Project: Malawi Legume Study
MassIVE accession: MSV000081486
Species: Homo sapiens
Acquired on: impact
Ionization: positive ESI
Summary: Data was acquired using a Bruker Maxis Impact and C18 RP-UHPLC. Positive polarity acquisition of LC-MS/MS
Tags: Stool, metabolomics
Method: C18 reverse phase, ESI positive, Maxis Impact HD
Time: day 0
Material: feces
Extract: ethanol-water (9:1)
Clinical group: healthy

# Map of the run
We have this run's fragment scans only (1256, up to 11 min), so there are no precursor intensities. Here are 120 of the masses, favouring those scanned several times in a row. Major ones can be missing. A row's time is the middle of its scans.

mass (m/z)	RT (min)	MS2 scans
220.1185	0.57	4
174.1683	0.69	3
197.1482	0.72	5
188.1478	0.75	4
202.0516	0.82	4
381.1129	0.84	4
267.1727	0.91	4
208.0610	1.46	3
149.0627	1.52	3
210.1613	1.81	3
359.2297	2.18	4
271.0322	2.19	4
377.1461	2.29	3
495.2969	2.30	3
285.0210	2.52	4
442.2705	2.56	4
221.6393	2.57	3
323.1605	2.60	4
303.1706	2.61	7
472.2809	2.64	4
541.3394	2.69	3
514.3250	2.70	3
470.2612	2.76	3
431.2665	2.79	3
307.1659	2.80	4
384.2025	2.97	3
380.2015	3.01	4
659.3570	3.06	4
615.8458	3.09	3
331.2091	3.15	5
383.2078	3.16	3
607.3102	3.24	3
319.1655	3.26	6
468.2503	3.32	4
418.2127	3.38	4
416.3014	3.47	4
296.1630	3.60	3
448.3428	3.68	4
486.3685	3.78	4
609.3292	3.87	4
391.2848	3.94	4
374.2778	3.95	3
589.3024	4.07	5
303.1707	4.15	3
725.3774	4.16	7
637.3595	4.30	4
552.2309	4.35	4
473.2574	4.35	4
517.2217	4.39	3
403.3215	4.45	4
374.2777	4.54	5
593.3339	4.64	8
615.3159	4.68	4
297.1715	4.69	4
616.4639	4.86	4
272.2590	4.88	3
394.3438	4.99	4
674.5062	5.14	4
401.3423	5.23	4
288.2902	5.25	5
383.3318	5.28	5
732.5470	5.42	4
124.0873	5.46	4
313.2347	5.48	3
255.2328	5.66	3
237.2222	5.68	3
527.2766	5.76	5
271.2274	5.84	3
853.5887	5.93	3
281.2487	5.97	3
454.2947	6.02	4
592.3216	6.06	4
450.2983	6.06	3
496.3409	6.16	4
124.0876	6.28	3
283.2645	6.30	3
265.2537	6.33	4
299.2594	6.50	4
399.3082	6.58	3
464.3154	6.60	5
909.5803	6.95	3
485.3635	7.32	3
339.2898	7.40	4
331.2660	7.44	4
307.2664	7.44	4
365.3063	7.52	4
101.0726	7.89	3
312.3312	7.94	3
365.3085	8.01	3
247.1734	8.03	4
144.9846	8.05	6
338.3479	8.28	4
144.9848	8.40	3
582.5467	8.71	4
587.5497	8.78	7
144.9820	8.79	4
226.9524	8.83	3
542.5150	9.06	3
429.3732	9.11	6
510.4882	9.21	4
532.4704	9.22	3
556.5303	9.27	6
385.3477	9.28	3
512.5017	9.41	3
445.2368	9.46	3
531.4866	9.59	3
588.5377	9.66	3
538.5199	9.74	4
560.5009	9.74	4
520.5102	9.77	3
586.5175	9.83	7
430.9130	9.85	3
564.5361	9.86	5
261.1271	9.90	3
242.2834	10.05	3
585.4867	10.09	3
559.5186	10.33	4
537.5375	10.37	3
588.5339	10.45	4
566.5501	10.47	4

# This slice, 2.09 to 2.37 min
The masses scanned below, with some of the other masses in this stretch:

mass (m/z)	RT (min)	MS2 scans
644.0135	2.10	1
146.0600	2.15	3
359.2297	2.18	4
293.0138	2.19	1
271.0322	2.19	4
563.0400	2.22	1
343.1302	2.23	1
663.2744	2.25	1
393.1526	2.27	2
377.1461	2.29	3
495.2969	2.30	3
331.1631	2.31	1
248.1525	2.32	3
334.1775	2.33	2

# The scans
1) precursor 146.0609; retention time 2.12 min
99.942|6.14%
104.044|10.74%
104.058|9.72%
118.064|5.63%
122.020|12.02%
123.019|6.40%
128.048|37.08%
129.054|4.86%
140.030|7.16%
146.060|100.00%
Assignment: Ion formula C9H8NO+; adduct and structure open. A better scan would help confirm this.

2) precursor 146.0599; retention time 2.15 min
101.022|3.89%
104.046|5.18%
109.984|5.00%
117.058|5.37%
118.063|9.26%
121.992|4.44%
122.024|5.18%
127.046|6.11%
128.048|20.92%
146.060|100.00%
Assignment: Precursor loses H2O to 128.048. Ion formula C9H8NO+; adduct and structure open.

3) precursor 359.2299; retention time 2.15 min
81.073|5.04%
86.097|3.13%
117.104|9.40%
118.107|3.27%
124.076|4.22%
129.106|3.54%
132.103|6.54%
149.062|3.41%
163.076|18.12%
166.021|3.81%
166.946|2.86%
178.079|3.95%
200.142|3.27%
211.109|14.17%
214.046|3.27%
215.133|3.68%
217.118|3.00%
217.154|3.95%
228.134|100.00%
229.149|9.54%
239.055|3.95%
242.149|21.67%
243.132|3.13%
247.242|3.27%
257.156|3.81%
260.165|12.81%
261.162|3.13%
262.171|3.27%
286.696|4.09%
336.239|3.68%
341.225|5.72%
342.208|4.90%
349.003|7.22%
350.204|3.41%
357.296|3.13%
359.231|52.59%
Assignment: Fragment formulas: 228.134 C10H18N3O3+, 163.076 C10H11O2+, 132.103 C6H14NO2+, 124.076 C7H10NO+. Ion formula probably C16H31N4O5+. Estimated probability 0.55.
Candidates for C16H30N4O5 [M+H]+, with the chance of each: 20% Val-Gln-Leu, CC(C)CC(NC(=O)C(CCC(N)=O)NC(=O)C(N)C(C)C)C(=O)O; 7% Val-Gln-Ile, CCC(C)C(NC(=O)C(CCC(N)=O)NC(=O)C(N)C(C)C)C(=O)O; 73% other

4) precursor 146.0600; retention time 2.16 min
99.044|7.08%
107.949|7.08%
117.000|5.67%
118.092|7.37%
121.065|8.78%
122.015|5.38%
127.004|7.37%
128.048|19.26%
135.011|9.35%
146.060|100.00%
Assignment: Ion formula probably C9H8NO+.

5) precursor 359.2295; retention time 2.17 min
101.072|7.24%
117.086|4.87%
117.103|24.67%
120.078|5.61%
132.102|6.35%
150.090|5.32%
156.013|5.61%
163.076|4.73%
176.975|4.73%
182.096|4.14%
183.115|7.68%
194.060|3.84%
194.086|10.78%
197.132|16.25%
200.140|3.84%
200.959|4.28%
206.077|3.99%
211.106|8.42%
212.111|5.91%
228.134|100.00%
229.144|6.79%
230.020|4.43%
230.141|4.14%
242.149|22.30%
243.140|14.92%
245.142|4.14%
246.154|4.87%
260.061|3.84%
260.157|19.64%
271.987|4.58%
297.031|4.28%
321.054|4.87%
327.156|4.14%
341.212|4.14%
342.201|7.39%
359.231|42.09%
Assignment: Assigned product ions: 228.134 C10H18N3O3+, 117.103 C5H13N2O+. Ion formula probably C16H31N4O5+. Estimated probability 0.80.
Candidates for C16H30N4O5 [M+H]+, with the chance of each: 22% Val-Gln-Leu, CC(C)CC(NC(=O)C(CCC(N)=O)NC(=O)C(N)C(C)C)C(=O)O; 14% Val-Gln-Ile, CCC(C)C(NC(=O)C(CCC(N)=O)NC(=O)C(N)C(C)C)C(=O)O; 64% other

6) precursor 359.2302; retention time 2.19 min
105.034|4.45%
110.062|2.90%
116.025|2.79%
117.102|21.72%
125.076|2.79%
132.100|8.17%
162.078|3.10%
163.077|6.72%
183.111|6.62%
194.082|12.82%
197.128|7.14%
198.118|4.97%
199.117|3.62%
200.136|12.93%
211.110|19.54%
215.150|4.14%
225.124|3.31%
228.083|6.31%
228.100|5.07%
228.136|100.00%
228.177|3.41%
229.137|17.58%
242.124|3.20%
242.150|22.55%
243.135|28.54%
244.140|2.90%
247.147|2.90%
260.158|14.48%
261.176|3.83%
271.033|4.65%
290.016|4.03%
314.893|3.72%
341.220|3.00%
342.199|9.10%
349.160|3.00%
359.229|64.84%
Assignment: Ion formula probably C16H31N4O5+. Estimated probability 0.56.
Candidates for C16H30N4O5 [M+H]+, with the chance of each: 14% Val-Gln-Leu, CC(C)CC(NC(=O)C(CCC(N)=O)NC(=O)C(N)C(C)C)C(=O)O; 8% Val-Gln-Ile, CCC(C)C(NC(=O)C(CCC(N)=O)NC(=O)C(N)C(C)C)C(=O)O; 78% other

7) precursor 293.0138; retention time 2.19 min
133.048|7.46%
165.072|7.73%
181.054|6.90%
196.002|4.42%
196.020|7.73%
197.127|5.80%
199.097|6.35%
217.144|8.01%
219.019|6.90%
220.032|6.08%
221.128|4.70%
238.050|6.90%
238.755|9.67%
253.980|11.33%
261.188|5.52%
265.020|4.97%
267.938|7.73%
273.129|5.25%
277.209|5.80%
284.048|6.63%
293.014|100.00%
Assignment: Precursor loses CO to 265.020. Ion formula probably C9H10N4NaO2S2+. A better scan would help confirm this.

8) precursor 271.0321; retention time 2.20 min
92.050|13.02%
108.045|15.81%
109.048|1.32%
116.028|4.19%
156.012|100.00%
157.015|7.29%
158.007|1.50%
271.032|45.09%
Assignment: Fragments: 156.012 C6H6NO2S+, 116.028 C3H6N3S+, 108.045 C6H6NO+, 92.050 C6H6N+. Level 2: sulfamethizole | C9H10N4O2S2 | [M+H]+ | N(c1nnc(C)s1)S(=O)(=O)c1ccc(N)cc1

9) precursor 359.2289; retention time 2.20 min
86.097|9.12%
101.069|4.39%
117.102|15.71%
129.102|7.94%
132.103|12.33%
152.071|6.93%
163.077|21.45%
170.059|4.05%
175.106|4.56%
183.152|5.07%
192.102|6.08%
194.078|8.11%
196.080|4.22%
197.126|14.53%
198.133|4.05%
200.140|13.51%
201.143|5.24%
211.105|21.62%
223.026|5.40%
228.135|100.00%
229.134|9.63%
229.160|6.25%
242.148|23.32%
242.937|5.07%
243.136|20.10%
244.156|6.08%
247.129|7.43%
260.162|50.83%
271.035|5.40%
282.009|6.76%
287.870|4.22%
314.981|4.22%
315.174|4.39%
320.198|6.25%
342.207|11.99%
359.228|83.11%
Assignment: Ion formula probably C16H31N4O5+. Estimated probability 0.85.
Candidates for C16H30N4O5 [M+H]+, with the chance of each: 19% Val-Gln-Leu, CC(C)CC(NC(=O)C(CCC(N)=O)NC(=O)C(N)C(C)C)C(=O)O; 19% Val-Gln-Ile, CCC(C)C(NC(=O)C(CCC(N)=O)NC(=O)C(N)C(C)C)C(=O)O; 62% other

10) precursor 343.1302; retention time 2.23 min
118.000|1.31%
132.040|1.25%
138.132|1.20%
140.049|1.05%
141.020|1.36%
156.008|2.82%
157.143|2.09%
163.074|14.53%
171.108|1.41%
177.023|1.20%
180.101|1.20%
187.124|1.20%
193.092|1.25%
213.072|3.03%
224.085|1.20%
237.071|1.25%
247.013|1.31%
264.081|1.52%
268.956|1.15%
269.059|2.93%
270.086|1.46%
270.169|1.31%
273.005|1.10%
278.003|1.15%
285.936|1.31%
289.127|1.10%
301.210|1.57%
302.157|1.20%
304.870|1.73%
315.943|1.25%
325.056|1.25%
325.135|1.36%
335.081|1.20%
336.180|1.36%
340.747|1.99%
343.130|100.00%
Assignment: Ion formula probably C18H19N2O5+. A better scan would help confirm this.

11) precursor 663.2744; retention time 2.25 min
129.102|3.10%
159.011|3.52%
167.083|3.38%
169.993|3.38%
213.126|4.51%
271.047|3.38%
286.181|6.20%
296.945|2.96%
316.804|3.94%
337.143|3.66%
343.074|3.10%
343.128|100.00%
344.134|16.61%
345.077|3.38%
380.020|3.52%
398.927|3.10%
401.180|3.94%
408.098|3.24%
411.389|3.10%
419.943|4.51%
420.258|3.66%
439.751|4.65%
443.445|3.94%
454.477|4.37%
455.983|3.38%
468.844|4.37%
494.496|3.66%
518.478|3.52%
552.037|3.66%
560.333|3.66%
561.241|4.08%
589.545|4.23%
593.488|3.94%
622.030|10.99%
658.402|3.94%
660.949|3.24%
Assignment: Candidate ion formulas, none certain: C27H43N4O15+, score 0.09.

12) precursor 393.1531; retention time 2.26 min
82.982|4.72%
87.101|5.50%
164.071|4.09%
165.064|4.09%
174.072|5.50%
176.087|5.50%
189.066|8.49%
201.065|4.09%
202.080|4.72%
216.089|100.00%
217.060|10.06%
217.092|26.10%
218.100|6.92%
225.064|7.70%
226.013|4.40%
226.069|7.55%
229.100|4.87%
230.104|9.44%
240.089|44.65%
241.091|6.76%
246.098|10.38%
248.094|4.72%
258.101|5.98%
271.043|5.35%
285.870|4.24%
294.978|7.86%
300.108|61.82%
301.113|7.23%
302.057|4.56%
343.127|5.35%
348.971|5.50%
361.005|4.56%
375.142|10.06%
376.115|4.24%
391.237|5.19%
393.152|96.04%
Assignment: Precursor loses H2O to 375.142. Ion formula probably C16H21N6O6+. A better scan would help confirm this. Estimated probability 0.70.
Candidates for C16H20N6O6 [M+H]+, with the chance of each: 27% COC(=O)NC(C(=O)OC)C(O)Cc1c(C)nc2n(C)c3nc[nH]c3c(=O)n12; 73% other

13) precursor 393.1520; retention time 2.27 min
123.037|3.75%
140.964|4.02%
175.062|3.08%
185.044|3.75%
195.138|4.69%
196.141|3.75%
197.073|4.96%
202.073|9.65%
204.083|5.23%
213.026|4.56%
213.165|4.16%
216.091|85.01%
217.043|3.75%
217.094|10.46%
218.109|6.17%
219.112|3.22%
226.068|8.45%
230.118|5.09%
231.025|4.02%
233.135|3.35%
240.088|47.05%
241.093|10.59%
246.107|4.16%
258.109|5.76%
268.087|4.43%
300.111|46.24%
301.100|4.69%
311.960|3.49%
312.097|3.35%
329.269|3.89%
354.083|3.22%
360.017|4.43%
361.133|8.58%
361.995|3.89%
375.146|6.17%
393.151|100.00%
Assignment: Ion formula probably C16H21N6O6+. A better scan would help confirm this.

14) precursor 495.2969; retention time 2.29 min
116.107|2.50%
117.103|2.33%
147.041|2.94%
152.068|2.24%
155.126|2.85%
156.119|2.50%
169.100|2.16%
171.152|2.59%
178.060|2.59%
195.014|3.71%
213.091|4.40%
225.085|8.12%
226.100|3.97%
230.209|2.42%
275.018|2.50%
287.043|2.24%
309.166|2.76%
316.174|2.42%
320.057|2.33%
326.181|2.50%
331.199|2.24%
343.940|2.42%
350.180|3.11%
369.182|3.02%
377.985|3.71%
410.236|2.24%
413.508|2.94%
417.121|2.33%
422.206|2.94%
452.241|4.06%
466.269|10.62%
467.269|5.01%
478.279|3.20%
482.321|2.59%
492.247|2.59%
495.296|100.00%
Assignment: Ion formula C28H39N4O4+; adduct and structure open. A better scan would help confirm this.

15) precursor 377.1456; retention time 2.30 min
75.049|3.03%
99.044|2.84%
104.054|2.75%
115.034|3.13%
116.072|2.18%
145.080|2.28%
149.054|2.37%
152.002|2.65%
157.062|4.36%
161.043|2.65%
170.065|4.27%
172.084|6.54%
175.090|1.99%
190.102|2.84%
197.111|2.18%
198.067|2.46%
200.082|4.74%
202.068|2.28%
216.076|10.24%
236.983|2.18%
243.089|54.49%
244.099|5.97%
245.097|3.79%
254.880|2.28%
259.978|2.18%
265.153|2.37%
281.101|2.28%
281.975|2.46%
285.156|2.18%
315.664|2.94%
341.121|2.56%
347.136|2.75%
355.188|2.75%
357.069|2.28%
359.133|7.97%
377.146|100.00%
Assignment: Tentatively Riboflavin, Cc1cc2nc3c(=O)[nH]c(=O)nc-3n(CC(O)C(O)C(O)CO)c2cc1C (C17H20N4O6, [M+H]+). Estimated probability 0.56.
Candidates for C17H20N4O6 [M+H]+, with the chance of each: 56% Riboflavin, Cc1cc2nc3c(=O)[nH]c(=O)nc-3n(CC(O)C(O)C(O)CO)c2cc1C; 8% Cc1ccc2c(nc3c(=O)[nH]c(=O)nc-3n2CC(O)C(O)C(O)CO)c1C; 4% C=c1nc2c(c(=O)[nH]1)=Nc1cc(C)c(O)cc1N2CC(O)C(O)C(O)CO; 3% Cc1ccc2nc3c(=O)[nH]c(=O)nc-3n(CC(O)C(O)C(O)CO)c2c1C; 29% other

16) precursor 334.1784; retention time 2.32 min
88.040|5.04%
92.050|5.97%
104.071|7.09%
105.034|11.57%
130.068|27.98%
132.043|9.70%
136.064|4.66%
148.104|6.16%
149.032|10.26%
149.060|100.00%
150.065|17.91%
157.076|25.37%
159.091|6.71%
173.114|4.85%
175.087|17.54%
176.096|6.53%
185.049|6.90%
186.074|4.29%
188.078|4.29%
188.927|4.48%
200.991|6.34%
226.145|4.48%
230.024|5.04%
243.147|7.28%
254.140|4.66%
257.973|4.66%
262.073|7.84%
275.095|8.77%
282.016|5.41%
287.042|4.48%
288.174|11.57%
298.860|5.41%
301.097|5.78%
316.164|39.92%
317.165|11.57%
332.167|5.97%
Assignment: Small ions: 159.091 C10H11N2+, 157.076 C10H9N2+, 104.071 C4H10NO2+, 92.050 C6H6N+, 88.040 C3H6NO2+.

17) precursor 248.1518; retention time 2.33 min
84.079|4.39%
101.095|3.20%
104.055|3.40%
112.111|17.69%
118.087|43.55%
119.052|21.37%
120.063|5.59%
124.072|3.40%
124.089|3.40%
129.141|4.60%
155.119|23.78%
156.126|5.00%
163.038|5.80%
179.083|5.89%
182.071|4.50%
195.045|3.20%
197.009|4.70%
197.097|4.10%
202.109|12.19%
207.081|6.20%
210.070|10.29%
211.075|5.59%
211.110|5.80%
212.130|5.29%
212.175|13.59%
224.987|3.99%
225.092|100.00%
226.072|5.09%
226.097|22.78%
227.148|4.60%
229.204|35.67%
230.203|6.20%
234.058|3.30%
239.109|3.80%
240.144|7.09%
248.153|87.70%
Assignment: Precursor loses HCl to 212.175, C2H6O to 202.109.

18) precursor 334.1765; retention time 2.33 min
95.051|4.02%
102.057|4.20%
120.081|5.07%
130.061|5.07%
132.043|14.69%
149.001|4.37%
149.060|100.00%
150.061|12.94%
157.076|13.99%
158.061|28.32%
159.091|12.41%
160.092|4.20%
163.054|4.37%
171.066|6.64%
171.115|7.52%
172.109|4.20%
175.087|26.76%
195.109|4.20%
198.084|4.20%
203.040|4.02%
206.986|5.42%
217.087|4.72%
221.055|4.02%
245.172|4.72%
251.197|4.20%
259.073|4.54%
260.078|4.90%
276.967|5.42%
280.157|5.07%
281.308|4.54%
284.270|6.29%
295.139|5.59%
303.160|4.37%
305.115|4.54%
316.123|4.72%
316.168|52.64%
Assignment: Assigned ions: 175.087 C10H11N2O+, 158.061 C10H8NO+, 157.076 C10H9N2+, 149.060 C9H9O2+. Likely formula C17H23N3O4 ([M+H]+, ion C17H24N3O4+). Estimated probability 0.80.

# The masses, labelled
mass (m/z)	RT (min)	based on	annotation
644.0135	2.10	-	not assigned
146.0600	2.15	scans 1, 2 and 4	probably C9H8NO+
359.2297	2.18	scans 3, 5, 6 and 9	tentatively C16H31N4O5+
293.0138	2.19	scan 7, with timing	probably [M+Na]+ of the molecule that gives 271.0322 (putatively sulfamethizole), often an added standard
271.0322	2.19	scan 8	putatively sulfamethizole, C9H10N4O2S2 [M+H]+, often an added standard
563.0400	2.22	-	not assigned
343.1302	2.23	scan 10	tentatively C18H19N2O5+
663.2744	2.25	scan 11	not assigned
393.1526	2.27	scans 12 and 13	tentatively C16H21N6O6+
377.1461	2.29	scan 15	tentatively Riboflavin, C17H20N4O6 [M+H]+
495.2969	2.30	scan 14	probably C28H39N4O4+
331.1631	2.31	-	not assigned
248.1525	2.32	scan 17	not assigned
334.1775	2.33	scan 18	probably C17H23N3O4 [M+H]+

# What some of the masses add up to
- At 2.19 min, 2 masses probably come from one molecule, putatively sulfamethizole (C9H10N4O2S2), often an added standard: 271.0322 [M+H]+ and 293.0138 [M+Na]+.